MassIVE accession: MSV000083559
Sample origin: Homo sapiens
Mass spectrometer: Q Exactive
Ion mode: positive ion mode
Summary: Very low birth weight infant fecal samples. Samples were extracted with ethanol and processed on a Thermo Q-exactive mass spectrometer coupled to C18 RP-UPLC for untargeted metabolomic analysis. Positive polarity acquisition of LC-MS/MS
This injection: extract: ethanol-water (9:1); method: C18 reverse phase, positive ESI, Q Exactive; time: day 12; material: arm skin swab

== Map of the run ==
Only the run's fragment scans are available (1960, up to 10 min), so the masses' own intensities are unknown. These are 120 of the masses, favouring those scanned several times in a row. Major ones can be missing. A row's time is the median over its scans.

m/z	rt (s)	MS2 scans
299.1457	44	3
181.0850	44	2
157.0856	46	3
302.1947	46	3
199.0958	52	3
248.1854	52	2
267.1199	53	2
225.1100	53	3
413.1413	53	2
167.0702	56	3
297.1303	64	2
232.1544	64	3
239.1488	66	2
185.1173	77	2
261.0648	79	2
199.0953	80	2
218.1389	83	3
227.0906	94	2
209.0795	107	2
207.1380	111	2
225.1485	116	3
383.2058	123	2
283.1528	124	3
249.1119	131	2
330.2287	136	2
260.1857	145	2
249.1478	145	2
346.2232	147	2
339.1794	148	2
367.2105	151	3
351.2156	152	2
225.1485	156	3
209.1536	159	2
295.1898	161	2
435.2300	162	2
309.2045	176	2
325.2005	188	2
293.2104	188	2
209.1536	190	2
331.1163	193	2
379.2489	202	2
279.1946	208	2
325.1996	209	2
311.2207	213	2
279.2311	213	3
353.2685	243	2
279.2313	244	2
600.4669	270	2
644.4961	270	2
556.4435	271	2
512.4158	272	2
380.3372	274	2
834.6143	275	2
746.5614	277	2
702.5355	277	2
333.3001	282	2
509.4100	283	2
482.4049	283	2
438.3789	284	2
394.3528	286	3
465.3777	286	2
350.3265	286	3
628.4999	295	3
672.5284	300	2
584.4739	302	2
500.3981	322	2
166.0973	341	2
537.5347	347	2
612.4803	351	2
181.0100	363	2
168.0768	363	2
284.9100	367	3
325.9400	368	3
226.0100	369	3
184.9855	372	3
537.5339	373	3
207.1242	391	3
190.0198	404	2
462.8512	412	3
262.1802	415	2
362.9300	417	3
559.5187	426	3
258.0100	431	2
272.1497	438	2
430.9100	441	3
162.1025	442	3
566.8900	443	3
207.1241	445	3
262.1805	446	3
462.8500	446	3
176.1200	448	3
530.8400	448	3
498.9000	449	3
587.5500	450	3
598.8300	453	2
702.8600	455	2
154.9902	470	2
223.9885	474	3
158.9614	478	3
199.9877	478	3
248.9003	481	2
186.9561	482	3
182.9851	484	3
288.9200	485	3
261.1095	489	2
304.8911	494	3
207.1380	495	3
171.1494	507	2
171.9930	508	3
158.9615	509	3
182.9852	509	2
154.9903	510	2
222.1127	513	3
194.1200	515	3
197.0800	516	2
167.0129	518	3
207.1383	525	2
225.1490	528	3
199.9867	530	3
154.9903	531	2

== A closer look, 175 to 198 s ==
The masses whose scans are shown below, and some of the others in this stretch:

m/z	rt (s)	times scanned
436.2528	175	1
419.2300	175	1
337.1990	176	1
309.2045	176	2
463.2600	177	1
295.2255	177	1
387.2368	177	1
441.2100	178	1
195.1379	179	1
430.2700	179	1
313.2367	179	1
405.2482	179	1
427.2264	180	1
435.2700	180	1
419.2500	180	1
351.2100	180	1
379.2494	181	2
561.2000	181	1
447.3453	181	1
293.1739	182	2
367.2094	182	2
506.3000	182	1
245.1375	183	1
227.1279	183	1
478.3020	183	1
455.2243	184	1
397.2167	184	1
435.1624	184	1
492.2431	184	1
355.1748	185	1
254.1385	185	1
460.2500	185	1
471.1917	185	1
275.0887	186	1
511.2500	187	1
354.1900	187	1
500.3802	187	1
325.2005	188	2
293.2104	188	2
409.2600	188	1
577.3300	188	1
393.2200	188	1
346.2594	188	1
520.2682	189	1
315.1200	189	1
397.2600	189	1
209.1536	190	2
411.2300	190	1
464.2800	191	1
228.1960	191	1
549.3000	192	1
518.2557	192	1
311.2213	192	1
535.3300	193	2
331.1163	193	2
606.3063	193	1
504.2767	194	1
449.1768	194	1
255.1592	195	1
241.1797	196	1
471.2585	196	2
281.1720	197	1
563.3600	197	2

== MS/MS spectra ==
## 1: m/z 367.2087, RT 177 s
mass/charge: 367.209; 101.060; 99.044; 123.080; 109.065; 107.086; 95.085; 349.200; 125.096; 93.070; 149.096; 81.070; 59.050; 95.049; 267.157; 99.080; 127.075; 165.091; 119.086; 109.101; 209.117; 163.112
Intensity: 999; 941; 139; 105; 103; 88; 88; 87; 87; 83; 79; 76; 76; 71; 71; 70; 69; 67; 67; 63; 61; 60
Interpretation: Ion formula probably C18H32NaO6+. This scan alone may not settle the call.
Annotated peaks: 59.050: C3H7O+; 81.070: C6H9+; 93.070: C7H9+; 95.049: C6H7O+; 95.085: C7H11+; 99.044: C5H7O2+; 99.080: C6H11O+; 101.060: C5H9O2+; 107.086: C8H11+; 109.065: C7H9O+; 109.101: C8H13+; 119.086: C9H11+; 125.096: C8H13O+; 127.075: C7H11O2+; 149.096: C10H13O+; 163.112: C11H15O+; 165.091: C10H13O2+; 209.117: C12H17O3+; 267.157: C13H24NaO4+; 349.200: C18H30NaO5+; 367.209: C18H32NaO6+ (precursor)

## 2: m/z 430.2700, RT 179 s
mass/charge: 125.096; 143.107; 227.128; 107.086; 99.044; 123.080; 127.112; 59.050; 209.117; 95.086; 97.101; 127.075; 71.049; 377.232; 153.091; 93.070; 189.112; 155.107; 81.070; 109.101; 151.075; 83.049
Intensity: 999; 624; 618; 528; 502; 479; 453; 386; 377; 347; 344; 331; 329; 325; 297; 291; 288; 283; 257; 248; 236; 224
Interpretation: Low-mass fragments fit 109.101 C8H13+, 107.086 C8H11+, 97.101 C7H13+, 95.086 C7H11+, 93.070 C7H9+, 83.049 C5H7O+, 81.070 C6H9+, 71.049 C4H7O+, 59.050 C3H7O+. Tentative formulas, best first: C24H36N3O4+, score 0.30.

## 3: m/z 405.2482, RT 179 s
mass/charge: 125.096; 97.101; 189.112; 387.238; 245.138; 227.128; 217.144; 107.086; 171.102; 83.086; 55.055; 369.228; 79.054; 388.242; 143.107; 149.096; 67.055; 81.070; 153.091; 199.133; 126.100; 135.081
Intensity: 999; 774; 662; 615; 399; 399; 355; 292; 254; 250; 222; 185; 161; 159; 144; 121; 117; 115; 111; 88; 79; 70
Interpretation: Ion formula probably C20H37O8+.
Annotated peaks: 55.055: C4H7+; 67.055: C5H7+; 79.054: C6H7+; 81.070: C6H9+; 83.086: C6H11+; 97.101: C7H13+; 107.086: C8H11+; 125.096: C8H13O+; 135.081: C9H11O+; 143.107: C8H15O2+; 149.096: C10H13O+; 153.091: C9H13O2+; 171.102: C9H15O3+; 189.112: C9H17O4+; 199.133: C11H19O3+; 217.144: C11H21O4+; 227.128: C12H19O4+; 245.138: C12H21O5+; 369.228: C20H33O6+; 387.238: C20H35O7+

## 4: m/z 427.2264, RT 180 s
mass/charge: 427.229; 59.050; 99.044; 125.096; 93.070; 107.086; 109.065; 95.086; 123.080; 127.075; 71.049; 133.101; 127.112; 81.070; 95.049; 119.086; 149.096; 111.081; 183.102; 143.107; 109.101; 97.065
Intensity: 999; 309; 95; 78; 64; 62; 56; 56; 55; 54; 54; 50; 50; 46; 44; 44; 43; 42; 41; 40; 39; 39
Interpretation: Low-mass fragments fit 149.096 C10H13O+, 133.101 C10H13+, 119.086 C9H11+, 109.101 C8H13+, 107.086 C8H11+, 95.086 C7H11+, 93.070 C7H9+, 81.070 C6H9+, 71.049 C4H7O+, 59.050 C3H7O+. Tentative formulas, best first: C29H31O3+, score 0.49; C21H35N2O5S+, score 0.18.

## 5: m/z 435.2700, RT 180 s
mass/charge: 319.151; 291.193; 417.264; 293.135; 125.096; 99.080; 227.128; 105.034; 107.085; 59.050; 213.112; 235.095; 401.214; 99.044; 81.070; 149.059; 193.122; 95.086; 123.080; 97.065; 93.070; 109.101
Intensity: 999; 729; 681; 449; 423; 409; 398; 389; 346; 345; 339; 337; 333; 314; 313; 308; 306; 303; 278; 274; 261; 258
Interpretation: Low-mass fragments fit 109.101 C8H13+, 107.085 C8H11+, 95.086 C7H11+, 93.070 C7H9+, 81.070 C6H9+, 59.050 C3H7O+.

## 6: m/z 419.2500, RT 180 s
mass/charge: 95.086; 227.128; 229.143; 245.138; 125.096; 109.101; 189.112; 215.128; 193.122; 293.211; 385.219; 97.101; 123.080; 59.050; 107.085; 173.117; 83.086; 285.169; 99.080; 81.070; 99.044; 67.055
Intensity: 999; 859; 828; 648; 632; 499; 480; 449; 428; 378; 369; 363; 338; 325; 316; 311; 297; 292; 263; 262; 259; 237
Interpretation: Low-mass fragments fit 109.101 C8H13+, 107.085 C8H11+, 97.101 C7H13+, 95.086 C7H11+, 83.086 C6H11+, 81.070 C6H9+, 67.055 C5H7+, 59.050 C3H7O+. Tentative formulas, best first: C18H35N4O7+, score 0.10.

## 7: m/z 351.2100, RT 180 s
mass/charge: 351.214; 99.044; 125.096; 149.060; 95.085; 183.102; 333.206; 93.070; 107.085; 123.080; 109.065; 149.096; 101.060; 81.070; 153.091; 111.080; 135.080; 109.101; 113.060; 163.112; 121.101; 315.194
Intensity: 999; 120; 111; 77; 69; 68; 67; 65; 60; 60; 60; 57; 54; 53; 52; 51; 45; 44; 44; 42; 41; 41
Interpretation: Low-mass fragments fit 121.101 C9H13+, 109.101 C8H13+, 107.085 C8H11+, 95.085 C7H11+, 93.070 C7H9+, 81.070 C6H9+. Tentative formulas, best first: C19H31N2O2S+, score 0.09.

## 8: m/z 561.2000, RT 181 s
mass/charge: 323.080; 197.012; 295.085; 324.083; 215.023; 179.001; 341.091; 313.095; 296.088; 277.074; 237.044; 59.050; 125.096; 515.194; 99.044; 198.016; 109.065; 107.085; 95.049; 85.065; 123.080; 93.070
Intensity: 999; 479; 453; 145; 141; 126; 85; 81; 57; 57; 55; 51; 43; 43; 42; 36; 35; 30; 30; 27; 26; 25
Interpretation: Low-mass fragments fit 59.050 C3H7O+. Tentative formulas, best first: C25H37O12S+, score 0.10.

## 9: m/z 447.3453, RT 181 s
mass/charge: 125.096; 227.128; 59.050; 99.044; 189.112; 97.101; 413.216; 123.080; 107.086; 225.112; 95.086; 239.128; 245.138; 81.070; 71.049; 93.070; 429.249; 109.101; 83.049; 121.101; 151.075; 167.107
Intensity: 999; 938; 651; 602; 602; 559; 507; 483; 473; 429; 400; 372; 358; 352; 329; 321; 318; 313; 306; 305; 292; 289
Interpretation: Low-mass fragments fit 121.101 C9H13+, 109.101 C8H13+, 107.086 C8H11+, 97.101 C7H13+, 95.086 C7H11+, 93.070 C7H9+, 83.049 C5H7O+, 81.070 C6H9+, 71.049 C4H7O+, 59.050 C3H7O+. Tentative formulas, best first: C28H47O4+, score 0.27.

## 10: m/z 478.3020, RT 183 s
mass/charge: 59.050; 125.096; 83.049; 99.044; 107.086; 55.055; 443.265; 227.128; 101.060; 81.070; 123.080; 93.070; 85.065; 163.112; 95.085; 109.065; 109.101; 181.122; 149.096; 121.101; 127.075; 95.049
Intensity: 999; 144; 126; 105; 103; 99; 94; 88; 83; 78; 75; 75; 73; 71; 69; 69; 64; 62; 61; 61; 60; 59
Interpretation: C23H44NO9+; most likely C23H40O9 as [M+NH4]+. No structure assigned.
Annotated peaks: 55.055: C4H7+; 59.050: C3H7O+; 81.070: C6H9+; 83.049: C5H7O+; 85.065: C5H9O+; 93.070: C7H9+; 95.049: C6H7O+; 95.085: C7H11+; 99.044: C5H7O2+; 101.060: C5H9O2+; 107.086: C8H11+; 109.065: C7H9O+; 109.101: C8H13+; 121.101: C9H13+; 125.096: C8H13O+; 127.075: C7H11O2+; 149.096: C10H13O+; 163.112: C11H15O+; 181.122: C11H17O2+; 227.128: C12H19O4+; 443.265: C23H39O8+

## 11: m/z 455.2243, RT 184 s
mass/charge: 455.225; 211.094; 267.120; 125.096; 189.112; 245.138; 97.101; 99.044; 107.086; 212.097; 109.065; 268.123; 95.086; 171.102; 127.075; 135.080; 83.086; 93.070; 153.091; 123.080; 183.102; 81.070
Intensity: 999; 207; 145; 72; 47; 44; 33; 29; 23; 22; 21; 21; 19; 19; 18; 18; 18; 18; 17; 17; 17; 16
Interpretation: Ion formula probably C21H36NaO9+.
Annotated peaks: 81.070: C6H9+; 83.086: C6H11+; 93.070: C7H9+; 95.086: C7H11+; 97.101: C7H13+; 99.044: C5H7O2+; 107.086: C8H11+; 109.065: C7H9O+; 125.096: C8H13O+; 127.075: C7H11O2+; 135.080: C9H11O+; 153.091: C9H13O2+; 171.102: C9H15O3+; 183.102: C10H15O3+; 189.112: C9H17O4+; 211.094: C9H16NaO4+; 245.138: C12H21O5+; 267.120: C12H20NaO5+; 455.225: C21H36NaO9+ (precursor)

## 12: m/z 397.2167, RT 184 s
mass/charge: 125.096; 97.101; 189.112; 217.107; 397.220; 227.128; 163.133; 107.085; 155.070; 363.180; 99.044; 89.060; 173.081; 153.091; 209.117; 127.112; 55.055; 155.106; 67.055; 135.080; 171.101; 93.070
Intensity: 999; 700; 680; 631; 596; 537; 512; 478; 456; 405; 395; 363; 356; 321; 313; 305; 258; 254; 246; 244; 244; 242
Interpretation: Low-mass fragments fit 163.133 C8H19O3+, 107.085 C8H11+, 97.101 C7H13+, 93.070 C7H9+, 89.060 C4H9O2+, 67.055 C5H7+, 55.055 C4H7+. Often a marker: 89.060 (polyethylene glycol unit); isomers are possible. Tentative formulas, best first: C18H38O5PS+, score 0.45.

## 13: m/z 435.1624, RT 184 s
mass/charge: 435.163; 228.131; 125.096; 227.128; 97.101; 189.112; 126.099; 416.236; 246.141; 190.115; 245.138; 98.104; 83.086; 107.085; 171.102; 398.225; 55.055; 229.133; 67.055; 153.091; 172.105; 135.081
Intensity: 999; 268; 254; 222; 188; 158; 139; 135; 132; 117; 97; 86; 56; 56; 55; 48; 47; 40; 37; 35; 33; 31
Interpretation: C20H28NaO9+; most likely C20H28O9 as [M+Na]+. No structure assigned. Another ion of the same compound would help confirm this.
Annotated peaks: 55.055: C4H7+; 67.055: C5H7+; 83.086: C6H11+; 97.101: C7H13+; 107.085: C8H11+; 125.096: C8H13O+; 135.081: C9H11O+; 153.091: C9H13O2+; 171.102: C9H15O3+; 189.112: C9H17O4+; 227.128: C12H19O4+; 245.138: C12H21O5+; 246.141: C19H18+•; 435.163: C20H28NaO9+ (precursor)

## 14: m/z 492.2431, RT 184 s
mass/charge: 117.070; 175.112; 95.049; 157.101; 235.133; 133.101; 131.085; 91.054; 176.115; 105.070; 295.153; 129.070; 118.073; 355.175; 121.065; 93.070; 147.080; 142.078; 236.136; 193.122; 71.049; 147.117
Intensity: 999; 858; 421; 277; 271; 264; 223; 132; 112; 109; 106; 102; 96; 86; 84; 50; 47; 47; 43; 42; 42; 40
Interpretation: C22H38NO11+; most likely C22H34O11 as [M+NH4]+. No structure assigned.
Annotated peaks: 71.049: C4H7O+; 91.054: C7H7+; 93.070: C7H9+; 95.049: C6H7O+; 105.070: C8H9+; 117.070: C9H9+; 121.065: C8H9O+; 129.070: C10H9+; 131.085: C10H11+; 133.101: C10H13+; 147.080: C10H11O+; 147.117: C11H15+; 157.101: C12H13+; 175.112: C12H15O+; 193.122: C12H17O2+; 235.133: C14H19O3+; 295.153: C16H23O5+; 355.175: C18H27O7+

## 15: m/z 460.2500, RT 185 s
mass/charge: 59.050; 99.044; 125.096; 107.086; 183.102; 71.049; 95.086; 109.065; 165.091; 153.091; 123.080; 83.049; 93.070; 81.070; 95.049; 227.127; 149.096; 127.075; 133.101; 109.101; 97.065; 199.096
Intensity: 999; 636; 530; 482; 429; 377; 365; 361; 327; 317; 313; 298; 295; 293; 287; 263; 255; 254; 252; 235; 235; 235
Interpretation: Low-mass fragments fit 133.101 C10H13+, 109.101 C8H13+, 107.086 C8H11+, 95.086 C7H11+, 93.070 C7H9+, 83.049 C5H7O+, 81.070 C6H9+, 71.049 C4H7O+, 59.050 C3H7O+. Tentative formulas, best first: C29H34NO4+, score 0.17.

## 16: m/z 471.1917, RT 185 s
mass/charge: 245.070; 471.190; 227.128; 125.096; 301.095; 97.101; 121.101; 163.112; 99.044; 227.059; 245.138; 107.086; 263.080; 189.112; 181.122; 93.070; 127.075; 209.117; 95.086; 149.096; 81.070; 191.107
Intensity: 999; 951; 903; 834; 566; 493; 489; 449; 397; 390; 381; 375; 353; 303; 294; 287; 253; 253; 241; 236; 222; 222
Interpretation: Low-mass fragments fit 121.101 C9H13+, 107.086 C8H11+, 97.101 C7H13+, 95.086 C7H11+, 93.070 C7H9+, 81.070 C6H9+. Tentative formulas, best first: C28H27N2O5+, score 0.14.

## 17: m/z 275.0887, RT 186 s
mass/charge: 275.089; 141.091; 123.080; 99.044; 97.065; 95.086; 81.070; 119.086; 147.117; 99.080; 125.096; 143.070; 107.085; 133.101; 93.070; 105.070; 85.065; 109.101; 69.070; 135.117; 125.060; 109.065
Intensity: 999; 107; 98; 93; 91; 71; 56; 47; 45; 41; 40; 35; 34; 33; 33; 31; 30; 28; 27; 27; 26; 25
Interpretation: C13H16NaO5+; most likely C13H16O5 as [M+Na]+. No structure assigned.
Annotated peaks: 69.070: C5H9+; 81.070: C6H9+; 85.065: C5H9O+; 93.070: C7H9+; 95.086: C7H11+; 97.065: C6H9O+; 99.044: C5H7O2+; 99.080: C6H11O+; 105.070: C8H9+; 107.085: C8H11+; 109.065: C7H9O+; 109.101: C8H13+; 119.086: C9H11+; 125.060: C7H9O2+; 125.096: C8H13O+; 133.101: C10H13+; 135.117: C10H15+; 141.091: C8H13O2+; 143.070: C7H11O3+; 147.117: C11H15+; 275.089: C13H16NaO5+ (precursor)

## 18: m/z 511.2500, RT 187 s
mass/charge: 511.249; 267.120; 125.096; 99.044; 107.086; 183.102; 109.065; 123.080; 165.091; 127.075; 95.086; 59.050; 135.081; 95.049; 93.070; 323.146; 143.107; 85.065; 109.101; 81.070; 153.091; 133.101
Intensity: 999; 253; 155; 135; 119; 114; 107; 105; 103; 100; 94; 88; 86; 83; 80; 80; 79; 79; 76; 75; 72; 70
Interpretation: Ion formula probably C24H40NaO10+.
Annotated peaks: 59.050: C3H7O+; 81.070: C6H9+; 85.065: C5H9O+; 93.070: C7H9+; 95.049: C6H7O+; 95.086: C7H11+; 99.044: C5H7O2+; 107.086: C8H11+; 109.065: C7H9O+; 109.101: C8H13+; 125.096: C8H13O+; 127.075: C7H11O2+; 133.101: C10H13+; 135.081: C9H11O+; 143.107: C8H15O2+; 153.091: C9H13O2+; 165.091: C10H13O2+; 183.102: C10H15O3+; 267.120: C12H20NaO5+; 323.146: C15H24NaO6+; 511.249: C24H40NaO10+ (precursor)

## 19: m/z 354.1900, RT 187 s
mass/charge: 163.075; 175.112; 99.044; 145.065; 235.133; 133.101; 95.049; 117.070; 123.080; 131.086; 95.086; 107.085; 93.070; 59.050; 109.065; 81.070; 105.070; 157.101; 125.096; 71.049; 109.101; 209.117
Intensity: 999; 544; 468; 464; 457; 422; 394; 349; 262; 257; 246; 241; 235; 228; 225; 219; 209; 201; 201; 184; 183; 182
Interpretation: Ion formula C18H28NO6+; adduct and structure open. This scan alone may not settle the call.
Annotated peaks: 59.050: C3H7O+; 71.049: C4H7O+; 81.070: C6H9+; 93.070: C7H9+; 95.049: C6H7O+; 95.086: C7H11+; 99.044: C5H7O2+; 105.070: C8H9+; 107.085: C8H11+; 109.065: C7H9O+; 109.101: C8H13+; 117.070: C9H9+; 125.096: C8H13O+; 131.086: C10H11+; 133.101: C10H13+; 145.065: C10H9O+; 157.101: C12H13+; 163.075: C10H11O2+; 175.112: C12H15O+; 209.117: C12H17O3+; 235.133: C14H19O3+

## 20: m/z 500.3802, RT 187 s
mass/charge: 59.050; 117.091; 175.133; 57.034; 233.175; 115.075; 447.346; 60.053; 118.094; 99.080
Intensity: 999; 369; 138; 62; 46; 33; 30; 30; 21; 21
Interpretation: Likely PPG (8), CC(O)COC(C)COC(C)COC(C)COC(C)COC(C)COC(C)COC(C)CO (C24H50O9, [M+NH4]+). Class: Organooxygen compounds.
Annotated peaks: 57.034: C3H5O+; 59.050: C3H7O+; 117.091: C6H13O2+; 175.133: C9H19O3+; 233.175: C12H25O4+
Structure candidates for C24H50O9 [M+NH4]+, most likely first: PPG (8), CC(O)COC(C)COC(C)COC(C)COC(C)COC(C)COC(C)COC(C)CO, p=71%; CC(O)COC(C)COC(C)COC(C)COCC(C)OCC(C)OCC(C)OCC(C)O, p=6%; other, p=23%

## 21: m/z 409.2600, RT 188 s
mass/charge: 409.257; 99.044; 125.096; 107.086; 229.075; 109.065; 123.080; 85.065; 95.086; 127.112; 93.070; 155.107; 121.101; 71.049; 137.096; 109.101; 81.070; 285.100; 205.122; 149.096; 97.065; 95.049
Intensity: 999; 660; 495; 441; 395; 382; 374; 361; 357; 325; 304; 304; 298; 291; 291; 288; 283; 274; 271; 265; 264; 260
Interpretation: Tentative formulas, best first: C23H37O6+, score 0.58; C24H33N4O2+, score 0.34. If C23H37O6+: assigned ions: 205.122 C13H17O2+, 155.107 C9H15O2+, 149.096 C10H13O+, 137.096 C9H13O+, 127.112 C8H15O+, 125.096 C8H13O+, 121.101 C9H13+, 109.101 C8H13+, 109.065 C7H9O+, 107.086 C8H11+, 99.044 C5H7O2+, 97.065 C6H9O+, 95.086 C7H11+, 95.049 C6H7O+, 93.070 C7H9+, 85.065 C5H9O+, 81.070 C6H9+, 71.049 C4H7O+. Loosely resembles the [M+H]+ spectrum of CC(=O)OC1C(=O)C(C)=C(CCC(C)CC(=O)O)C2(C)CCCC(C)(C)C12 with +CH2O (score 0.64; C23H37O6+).

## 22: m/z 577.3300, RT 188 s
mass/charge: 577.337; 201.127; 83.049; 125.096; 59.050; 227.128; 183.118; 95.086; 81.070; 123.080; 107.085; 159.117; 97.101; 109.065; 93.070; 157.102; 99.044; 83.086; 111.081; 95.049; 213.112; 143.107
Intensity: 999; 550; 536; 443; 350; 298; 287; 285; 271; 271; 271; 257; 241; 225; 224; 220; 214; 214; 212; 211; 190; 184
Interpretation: Low-mass fragments fit 159.117 C12H15+, 157.102 C12H13+, 107.085 C8H11+, 99.044 C5H7O2+, 97.101 C7H13+, 95.086 C7H11+, 93.070 C7H9+, 83.086 C6H11+, 83.049 C5H7O+, 81.070 C6H9+, 59.050 C3H7O+. Tentative formulas, best first: C39H45O4+, score 0.34.

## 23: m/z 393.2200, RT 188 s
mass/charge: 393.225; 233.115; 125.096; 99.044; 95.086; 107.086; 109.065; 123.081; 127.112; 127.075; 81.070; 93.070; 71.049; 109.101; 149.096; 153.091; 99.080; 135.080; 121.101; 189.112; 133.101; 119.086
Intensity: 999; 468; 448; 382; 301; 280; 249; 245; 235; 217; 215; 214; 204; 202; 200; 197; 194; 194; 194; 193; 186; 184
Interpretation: Low-mass fragments fit 149.096 C10H13O+, 133.101 C10H13+, 121.101 C9H13+, 119.086 C9H11+, 109.101 C8H13+, 107.086 C8H11+, 95.086 C7H11+, 93.070 C7H9+, 81.070 C6H9+, 71.049 C4H7O+.

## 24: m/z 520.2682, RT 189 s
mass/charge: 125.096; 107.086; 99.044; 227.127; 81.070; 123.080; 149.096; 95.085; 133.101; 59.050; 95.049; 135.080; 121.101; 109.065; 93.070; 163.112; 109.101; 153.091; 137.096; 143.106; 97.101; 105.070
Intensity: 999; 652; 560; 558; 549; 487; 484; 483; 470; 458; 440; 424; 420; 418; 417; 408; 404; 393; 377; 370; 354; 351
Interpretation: Low-mass fragments fit 133.101 C10H13+, 121.101 C9H13+, 109.101 C8H13+, 107.086 C8H11+, 105.070 C8H9+, 97.101 C7H13+, 95.085 C7H11+, 93.070 C7H9+, 81.070 C6H9+, 59.050 C3H7O+. Tentative formulas, best first: C31H38NO6+, score 0.39; C24H43NO9P+, score 0.28.

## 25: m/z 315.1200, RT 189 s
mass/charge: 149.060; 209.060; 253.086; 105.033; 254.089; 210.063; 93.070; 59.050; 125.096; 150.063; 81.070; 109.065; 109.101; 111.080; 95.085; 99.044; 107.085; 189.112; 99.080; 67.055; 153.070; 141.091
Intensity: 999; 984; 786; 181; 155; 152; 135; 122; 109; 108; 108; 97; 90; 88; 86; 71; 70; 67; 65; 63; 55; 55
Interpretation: Low-mass fragments fit 109.101 C8H13+, 107.085 C8H11+, 95.085 C7H11+, 93.070 C7H9+, 81.070 C6H9+, 67.055 C5H7+, 59.050 C3H7O+.

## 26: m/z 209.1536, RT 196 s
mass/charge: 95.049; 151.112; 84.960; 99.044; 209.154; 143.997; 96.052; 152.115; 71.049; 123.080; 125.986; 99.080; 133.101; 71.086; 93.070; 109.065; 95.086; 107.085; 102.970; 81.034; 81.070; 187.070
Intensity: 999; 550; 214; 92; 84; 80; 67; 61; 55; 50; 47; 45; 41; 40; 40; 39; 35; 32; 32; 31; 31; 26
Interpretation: C13H21O2+; most likely C13H20O2 as [M+H]+. No structure assigned.
Annotated peaks: 71.049: C4H7O+; 71.086: C5H11+; 93.070: C7H9+; 95.049: C6H7O+; 99.044: C5H7O2+; 99.080: C6H11O+; 133.101: C10H13+; 151.112: C10H15O+; 209.154: C13H21O2+ (precursor)

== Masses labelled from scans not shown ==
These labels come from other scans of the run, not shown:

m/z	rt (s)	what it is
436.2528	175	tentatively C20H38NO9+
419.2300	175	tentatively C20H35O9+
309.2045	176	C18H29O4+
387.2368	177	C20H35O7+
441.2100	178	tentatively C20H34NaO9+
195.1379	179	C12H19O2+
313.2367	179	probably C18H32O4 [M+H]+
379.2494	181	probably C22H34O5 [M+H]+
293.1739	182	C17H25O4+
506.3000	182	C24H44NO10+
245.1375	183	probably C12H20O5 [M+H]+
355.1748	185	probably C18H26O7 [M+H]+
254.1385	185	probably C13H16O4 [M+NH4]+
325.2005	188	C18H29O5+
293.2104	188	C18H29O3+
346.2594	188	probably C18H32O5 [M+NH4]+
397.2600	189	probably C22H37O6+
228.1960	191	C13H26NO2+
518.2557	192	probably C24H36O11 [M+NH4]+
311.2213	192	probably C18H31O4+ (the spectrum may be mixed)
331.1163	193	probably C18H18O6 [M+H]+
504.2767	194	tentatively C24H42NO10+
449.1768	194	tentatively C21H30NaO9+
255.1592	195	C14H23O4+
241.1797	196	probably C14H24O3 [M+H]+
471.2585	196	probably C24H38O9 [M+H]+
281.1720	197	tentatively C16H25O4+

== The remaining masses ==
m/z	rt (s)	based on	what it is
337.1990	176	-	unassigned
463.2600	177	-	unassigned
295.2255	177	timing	probably [M+H-H2O]+ of the molecule that gives 313.2367 (C18H32O4)
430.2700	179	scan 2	unassigned
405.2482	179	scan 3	tentatively C20H37O8+
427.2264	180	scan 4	unassigned
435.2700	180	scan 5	unassigned
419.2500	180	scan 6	unassigned
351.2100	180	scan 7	unassigned
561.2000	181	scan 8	unassigned
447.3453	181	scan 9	unassigned
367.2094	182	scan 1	tentatively C18H32NaO6+
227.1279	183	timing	probably [M+H-H2O]+ of the molecule that gives 245.1375 (C12H20O5)
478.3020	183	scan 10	probably C23H40O9 [M+NH4]+
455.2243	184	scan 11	tentatively C21H36NaO9+
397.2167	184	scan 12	unassigned
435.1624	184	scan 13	probably C20H28O9 [M+Na]+
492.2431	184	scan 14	probably C22H34O11 [M+NH4]+
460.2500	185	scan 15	unassigned
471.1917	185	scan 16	unassigned
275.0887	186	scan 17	probably C13H16O5 [M+Na]+
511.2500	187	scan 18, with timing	probably [2M+Na]+ of the molecule that gives 245.1375 (C12H20O5)
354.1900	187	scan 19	probably C18H28NO6+
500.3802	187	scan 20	likely PPG (8), C24H50O9 [M+NH4]+, usually a lab contaminant
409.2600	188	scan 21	unassigned
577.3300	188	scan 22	unassigned
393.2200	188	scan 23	unassigned
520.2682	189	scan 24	unassigned
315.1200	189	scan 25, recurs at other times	unassigned (perhaps background, or a peak's tail)
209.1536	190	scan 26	probably C13H20O2 [M+H]+
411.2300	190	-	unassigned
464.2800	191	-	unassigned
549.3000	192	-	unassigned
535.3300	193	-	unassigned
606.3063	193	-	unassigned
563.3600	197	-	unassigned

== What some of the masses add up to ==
- At 179 s, 2 masses probably come from one molecule, C18H32O4: 313.2367 [M+H]+ and 295.2255 [M+H-H2O]+.
- At 183 s, 3 masses probably come from one molecule, C12H20O5: 245.1375 [M+H]+, 227.1279 [M+H-H2O]+ and 511.2500 [2M+Na]+.